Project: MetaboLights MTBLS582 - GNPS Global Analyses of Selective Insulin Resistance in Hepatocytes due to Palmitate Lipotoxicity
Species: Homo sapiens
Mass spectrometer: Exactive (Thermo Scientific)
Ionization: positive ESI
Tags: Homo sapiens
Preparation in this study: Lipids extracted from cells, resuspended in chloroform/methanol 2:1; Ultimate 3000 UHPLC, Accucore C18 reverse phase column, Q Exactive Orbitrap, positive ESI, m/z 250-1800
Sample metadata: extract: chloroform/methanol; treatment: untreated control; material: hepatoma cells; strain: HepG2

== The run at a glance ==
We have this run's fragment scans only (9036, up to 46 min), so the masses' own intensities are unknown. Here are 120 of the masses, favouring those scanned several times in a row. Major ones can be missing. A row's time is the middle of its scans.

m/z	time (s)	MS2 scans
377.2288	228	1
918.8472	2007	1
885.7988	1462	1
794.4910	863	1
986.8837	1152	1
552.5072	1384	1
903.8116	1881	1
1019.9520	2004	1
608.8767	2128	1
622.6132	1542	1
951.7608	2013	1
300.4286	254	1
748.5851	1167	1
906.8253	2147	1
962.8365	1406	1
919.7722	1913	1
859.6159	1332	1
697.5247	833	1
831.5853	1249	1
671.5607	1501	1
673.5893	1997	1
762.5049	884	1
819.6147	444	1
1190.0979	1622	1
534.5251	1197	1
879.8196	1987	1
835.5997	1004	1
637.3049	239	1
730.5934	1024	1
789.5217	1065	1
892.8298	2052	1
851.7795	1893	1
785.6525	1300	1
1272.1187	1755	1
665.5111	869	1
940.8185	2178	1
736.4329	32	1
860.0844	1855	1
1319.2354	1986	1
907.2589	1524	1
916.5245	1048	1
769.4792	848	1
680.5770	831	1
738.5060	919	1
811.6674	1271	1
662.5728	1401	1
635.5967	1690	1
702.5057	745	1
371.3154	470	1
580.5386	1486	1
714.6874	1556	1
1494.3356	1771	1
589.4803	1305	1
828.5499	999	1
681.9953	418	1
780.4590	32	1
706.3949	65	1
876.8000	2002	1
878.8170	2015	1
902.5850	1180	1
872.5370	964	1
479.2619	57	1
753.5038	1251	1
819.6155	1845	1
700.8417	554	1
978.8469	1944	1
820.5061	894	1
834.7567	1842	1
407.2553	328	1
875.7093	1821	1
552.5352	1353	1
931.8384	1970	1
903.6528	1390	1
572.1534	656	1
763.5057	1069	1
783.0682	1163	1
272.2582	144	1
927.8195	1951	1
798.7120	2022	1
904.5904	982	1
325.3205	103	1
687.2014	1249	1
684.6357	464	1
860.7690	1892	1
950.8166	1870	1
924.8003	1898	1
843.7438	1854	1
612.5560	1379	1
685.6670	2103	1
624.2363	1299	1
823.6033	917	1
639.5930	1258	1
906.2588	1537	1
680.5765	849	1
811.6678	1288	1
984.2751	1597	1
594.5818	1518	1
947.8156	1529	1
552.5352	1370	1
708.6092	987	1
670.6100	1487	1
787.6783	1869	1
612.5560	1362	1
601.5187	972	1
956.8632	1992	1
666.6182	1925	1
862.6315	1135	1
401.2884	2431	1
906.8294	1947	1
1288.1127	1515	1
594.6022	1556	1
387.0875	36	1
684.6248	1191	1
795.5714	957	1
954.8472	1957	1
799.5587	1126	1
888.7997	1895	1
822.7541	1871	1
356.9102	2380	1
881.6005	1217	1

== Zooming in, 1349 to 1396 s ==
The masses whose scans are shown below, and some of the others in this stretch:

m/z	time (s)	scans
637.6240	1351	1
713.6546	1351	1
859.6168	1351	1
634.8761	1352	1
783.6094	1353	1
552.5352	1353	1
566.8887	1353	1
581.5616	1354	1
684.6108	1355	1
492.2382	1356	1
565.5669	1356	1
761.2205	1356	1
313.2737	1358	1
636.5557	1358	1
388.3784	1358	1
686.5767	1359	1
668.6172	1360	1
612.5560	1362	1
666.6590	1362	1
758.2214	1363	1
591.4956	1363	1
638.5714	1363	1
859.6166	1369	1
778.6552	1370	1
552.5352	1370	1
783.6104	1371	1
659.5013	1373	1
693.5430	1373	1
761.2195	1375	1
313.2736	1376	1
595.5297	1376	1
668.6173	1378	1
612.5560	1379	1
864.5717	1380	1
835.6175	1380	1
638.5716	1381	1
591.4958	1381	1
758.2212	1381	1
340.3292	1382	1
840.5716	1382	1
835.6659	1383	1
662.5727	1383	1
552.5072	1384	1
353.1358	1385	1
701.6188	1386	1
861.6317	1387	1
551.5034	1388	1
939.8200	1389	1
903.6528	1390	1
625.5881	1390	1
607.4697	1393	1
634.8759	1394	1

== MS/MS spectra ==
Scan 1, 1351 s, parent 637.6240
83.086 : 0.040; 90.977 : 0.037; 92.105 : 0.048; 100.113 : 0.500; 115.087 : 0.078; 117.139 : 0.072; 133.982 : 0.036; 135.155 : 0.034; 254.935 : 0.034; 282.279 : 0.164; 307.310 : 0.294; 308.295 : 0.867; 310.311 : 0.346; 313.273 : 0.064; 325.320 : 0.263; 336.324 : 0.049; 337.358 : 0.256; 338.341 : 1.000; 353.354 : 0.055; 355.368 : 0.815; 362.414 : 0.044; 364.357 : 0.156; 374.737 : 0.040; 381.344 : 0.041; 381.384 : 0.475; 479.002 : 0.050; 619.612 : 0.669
Likely formula C40H80N2O3 ([M+H]+, ion C40H81N2O3+).

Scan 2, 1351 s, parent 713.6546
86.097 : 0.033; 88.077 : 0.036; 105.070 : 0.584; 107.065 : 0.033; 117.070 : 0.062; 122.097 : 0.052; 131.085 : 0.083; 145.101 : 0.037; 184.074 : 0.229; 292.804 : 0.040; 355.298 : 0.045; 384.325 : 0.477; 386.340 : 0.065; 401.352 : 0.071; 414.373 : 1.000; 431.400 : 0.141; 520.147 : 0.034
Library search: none. Formula: undetermined. Low-mass fragments fit 122.097 C8H12N+, 117.070 C9H9+, 105.070 C8H9+.

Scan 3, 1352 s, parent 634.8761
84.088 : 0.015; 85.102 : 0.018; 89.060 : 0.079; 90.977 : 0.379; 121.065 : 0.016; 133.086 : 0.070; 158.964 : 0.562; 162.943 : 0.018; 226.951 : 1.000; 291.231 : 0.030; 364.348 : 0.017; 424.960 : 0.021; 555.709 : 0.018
Reads as salt cluster ion.

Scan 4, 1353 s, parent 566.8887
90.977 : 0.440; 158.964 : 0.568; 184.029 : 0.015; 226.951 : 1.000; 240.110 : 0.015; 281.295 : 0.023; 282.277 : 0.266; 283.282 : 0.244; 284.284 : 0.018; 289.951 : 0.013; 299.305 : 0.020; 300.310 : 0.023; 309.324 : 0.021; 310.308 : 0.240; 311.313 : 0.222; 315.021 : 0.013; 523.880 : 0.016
Reads as salt cluster ion.

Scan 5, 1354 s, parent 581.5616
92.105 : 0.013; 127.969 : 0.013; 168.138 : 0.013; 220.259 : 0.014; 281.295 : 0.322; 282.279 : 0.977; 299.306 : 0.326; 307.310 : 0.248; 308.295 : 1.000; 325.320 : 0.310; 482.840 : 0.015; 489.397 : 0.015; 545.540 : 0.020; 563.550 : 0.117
Likely formula C36H72N2O3 ([M+H]+, ion C36H73N2O3+).

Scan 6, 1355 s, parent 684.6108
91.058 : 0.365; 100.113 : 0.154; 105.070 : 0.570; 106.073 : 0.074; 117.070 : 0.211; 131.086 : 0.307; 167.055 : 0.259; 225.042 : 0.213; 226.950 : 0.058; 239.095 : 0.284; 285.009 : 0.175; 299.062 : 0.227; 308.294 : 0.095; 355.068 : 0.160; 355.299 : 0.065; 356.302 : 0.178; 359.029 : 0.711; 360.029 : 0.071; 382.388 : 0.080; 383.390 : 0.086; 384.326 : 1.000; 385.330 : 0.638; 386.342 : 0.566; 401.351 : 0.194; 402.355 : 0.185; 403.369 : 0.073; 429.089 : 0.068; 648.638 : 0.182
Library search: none. Formula: undetermined. Neutral losses: HCl to 648.638. Low-mass fragments fit 131.086 C10H11+, 117.070 C9H9+, 105.070 C8H9+, 100.113 C6H14N+.

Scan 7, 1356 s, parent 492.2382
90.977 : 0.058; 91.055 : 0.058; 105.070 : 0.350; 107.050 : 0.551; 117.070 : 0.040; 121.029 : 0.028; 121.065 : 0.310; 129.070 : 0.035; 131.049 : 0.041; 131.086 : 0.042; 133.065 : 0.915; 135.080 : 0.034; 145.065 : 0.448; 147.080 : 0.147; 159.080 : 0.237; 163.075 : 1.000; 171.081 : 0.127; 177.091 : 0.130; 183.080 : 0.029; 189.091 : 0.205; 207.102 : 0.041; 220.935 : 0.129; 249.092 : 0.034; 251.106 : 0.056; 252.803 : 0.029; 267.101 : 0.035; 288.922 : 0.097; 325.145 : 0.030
Likely formula C29H30O6 ([M+NH4]+, ion C29H34NO6+). Likely class: Benzene and substituted derivatives.
Annotated peaks: 91.055: C7H7+; 105.070: C8H9+; 107.050: C7H7O+; 121.065: C8H9O+; 131.049: C9H7O+; 131.086: C10H11+; 133.065: C9H9O+; 145.065: C10H9O+; 147.080: C10H11O+; 159.080: C11H11O+; 163.075: C10H11O2+; 171.081: C12H11O+; 177.091: C11H13O2+; 189.091: C12H13O2+; 207.102: C12H15O3+
Candidates for C29H30O6 [M+NH4]+, with the chance of each: c1ccc(OCC2CO2)c(Cc2cccc(Cc3ccccc3OCC3CO3)c2OCC2CO2)c1 0.09; CC(c1ccc(OCC2CO2)cc1)(c1ccc(OCC2CO2)cc1)c1ccc(OCC2CO2)cc1 0.06; c1cc(OCC2CO2)ccc1Cc1ccc(Cc2ccc(OCC3CO3)cc2)c(OCC2CO2)c1 0.04; not listed 0.81

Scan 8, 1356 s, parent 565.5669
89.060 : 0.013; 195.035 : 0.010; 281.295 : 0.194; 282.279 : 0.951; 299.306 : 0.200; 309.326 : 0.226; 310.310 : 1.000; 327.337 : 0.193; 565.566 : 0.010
Ion formula C36H73N2O2+; adduct and structure open.

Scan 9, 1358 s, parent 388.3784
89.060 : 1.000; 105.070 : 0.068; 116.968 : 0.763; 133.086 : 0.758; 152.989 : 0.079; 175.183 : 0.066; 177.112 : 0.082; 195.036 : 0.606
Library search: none. Formula: undetermined. Low-mass fragments fit 105.070 C8H9+, 89.060 C4H9O2+. Often a marker: 89.060 (polyethylene glycol unit); isomers are possible.

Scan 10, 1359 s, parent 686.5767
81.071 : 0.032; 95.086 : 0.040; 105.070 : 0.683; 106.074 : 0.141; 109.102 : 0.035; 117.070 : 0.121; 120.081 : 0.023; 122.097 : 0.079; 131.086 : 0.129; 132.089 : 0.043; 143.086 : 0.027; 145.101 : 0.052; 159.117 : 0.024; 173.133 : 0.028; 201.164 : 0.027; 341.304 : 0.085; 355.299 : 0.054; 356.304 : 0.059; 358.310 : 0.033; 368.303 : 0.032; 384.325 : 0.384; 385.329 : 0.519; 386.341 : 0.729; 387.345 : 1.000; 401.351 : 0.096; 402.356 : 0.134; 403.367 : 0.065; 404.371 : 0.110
Ion formula C36H80NO10+; adduct and structure open. This ion alone may not settle the call. Much of the strong signal is not assigned to this ion.

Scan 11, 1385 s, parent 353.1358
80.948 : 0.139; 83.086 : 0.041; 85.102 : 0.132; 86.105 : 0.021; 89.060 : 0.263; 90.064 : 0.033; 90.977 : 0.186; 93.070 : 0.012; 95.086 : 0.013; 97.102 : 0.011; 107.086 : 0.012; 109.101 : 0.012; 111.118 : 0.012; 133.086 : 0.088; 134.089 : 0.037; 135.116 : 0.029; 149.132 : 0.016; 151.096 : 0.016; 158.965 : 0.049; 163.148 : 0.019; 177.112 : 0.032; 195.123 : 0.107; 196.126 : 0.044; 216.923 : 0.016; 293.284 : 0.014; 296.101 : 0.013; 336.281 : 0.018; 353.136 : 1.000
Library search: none. Formula: undetermined. Low-mass fragments fit 133.086 C6H13O3+, 89.060 C4H9O2+, 85.102 C6H13+, 83.086 C6H11+. Often a marker: 133.086 (polyethylene glycol unit), 89.060 (polyethylene glycol unit); isomers are possible.

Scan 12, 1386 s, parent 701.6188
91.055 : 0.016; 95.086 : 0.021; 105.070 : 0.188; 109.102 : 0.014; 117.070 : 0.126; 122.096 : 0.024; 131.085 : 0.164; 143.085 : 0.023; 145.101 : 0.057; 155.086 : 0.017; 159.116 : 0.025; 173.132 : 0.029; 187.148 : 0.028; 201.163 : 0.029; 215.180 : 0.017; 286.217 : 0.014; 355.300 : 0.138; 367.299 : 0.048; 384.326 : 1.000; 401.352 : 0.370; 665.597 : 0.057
Ion formula probably C44H81N2O4+.
Annotated peaks: 105.070: C8H9+; 117.070: C9H9+; 131.085: C10H11+; 145.101: C11H13+; 355.300: C25H39O+
Candidates for C44H80N2O4 [M+H]+, with the chance of each: CCCCCCC(O)CCCCCCCCCCC(=O)NCc1cccc(CNC(=O)CCCCCCCCCCC(O)CCCCCC)c1 0.42; not listed 0.58

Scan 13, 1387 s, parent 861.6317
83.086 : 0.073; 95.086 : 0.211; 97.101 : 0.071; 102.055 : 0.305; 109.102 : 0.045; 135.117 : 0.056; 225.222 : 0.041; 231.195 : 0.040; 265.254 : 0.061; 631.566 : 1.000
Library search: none. Formula: undetermined. Low-mass fragments fit 135.117 C10H15+, 102.055 C4H8NO2+, 97.101 C7H13+, 95.086 C7H11+, 83.086 C6H11+.

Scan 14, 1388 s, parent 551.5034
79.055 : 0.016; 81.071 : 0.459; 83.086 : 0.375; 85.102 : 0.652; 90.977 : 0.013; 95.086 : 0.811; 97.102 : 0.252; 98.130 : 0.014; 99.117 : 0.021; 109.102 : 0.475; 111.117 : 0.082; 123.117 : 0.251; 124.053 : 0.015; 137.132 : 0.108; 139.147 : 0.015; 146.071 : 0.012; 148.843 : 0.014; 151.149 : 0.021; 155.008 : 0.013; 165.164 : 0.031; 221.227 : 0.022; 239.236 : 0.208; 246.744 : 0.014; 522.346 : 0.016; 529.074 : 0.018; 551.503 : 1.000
Ion formula probably C35H67O4+.
Annotated peaks: 81.071: C6H9+; 83.086: C6H11+; 85.102: C6H13+; 95.086: C7H11+; 97.102: C7H13+; 109.102: C8H13+; 111.117: C8H15+; 123.117: C9H15+; 137.132: C10H17+; 551.503: precursor

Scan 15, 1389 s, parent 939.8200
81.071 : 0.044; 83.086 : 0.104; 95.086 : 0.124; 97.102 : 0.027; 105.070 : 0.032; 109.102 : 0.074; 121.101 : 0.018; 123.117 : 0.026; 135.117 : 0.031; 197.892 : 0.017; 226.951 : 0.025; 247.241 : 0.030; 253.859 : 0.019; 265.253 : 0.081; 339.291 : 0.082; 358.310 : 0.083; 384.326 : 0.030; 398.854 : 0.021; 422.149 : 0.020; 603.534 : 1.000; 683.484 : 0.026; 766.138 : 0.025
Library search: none. Formula: undetermined. Low-mass fragments fit 109.102 C8H13+, 95.086 C7H11+, 83.086 C6H11+.

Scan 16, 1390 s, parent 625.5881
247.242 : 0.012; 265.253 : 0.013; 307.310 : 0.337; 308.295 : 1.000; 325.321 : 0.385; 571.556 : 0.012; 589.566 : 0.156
Ion formula C38H77N2O4+; adduct and structure open.

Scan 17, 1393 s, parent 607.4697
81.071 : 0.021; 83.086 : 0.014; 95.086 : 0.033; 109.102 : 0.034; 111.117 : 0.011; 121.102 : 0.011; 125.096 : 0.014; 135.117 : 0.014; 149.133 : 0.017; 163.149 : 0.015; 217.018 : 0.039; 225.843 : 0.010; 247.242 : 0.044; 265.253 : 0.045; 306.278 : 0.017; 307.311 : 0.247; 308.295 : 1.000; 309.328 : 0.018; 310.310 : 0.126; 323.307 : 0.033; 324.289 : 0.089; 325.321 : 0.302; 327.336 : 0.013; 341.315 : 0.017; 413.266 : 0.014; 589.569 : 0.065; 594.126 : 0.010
Ion formula C35H68KO5+; adduct and structure open. This ion alone may not settle the call. Much of the strong signal is not assigned to this ion.

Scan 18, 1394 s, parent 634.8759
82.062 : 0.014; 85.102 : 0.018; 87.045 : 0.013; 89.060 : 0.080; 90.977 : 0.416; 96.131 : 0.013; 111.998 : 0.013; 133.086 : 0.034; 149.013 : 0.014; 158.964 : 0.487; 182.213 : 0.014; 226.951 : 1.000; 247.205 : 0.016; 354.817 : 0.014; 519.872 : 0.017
Reads as salt cluster ion.

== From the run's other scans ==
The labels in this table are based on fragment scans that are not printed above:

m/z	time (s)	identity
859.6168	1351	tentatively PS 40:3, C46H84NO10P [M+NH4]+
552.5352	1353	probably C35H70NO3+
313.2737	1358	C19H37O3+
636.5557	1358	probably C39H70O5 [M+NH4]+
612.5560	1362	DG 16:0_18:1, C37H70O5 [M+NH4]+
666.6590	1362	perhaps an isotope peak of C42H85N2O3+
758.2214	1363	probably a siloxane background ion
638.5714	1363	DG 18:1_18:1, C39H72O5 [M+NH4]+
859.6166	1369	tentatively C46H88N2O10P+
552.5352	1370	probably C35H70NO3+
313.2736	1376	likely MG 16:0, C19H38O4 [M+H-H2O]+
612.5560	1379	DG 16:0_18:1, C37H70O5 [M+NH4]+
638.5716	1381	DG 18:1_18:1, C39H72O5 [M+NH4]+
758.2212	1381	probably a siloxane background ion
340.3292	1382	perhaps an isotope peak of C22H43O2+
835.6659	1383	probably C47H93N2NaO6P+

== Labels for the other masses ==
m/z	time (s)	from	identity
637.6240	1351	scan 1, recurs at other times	probably C40H80N2O3 [M+H]+ (perhaps background, or a peak's tail)
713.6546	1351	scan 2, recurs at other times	unknown (perhaps background, or a peak's tail)
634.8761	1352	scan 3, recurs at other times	probably a salt cluster ion (perhaps background, or a peak's tail)
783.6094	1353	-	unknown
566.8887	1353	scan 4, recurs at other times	probably a salt cluster ion (perhaps background, or a peak's tail)
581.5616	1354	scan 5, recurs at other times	probably C36H72N2O3 [M+H]+ (perhaps background, or a peak's tail)
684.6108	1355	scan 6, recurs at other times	unknown (perhaps background, or a peak's tail)
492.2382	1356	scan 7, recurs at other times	probably C29H30O6 [M+NH4]+ (perhaps background, or a peak's tail)
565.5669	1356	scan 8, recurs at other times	probably C36H73N2O2+ (perhaps background, or a peak's tail)
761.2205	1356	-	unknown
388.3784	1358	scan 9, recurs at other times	unknown (perhaps background, or a peak's tail)
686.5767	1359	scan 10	probably C36H80NO10+ (the spectrum may be mixed)
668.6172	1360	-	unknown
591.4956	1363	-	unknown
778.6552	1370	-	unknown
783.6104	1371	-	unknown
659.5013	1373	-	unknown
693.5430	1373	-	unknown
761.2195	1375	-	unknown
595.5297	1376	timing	probably [M+H]+ of the molecule that gives 612.5560 (DG 16:0_18:1)
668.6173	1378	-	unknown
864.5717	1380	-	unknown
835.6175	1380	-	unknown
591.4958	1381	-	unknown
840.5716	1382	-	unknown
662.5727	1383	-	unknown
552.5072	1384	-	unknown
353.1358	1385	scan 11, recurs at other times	unknown (perhaps background, or a peak's tail)
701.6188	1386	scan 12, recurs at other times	tentatively C44H81N2O4+ (perhaps background, or a peak's tail)
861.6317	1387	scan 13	unknown
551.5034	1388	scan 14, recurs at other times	tentatively C35H67O4+ (perhaps background, or a peak's tail)
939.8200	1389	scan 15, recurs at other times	unknown (perhaps background, or a peak's tail)
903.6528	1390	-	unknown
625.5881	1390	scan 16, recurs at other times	probably C38H77N2O4+ (perhaps background, or a peak's tail)
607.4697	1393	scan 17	probably C35H68KO5+ (the spectrum may be mixed)
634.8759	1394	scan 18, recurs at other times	probably a salt cluster ion (perhaps background, or a peak's tail)

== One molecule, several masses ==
- At 1379 s, 2 masses probably come from one molecule, DG 16:0_18:1 (C37H70O5): 612.5560 [M+NH4]+ and 595.5297 [M+H]+.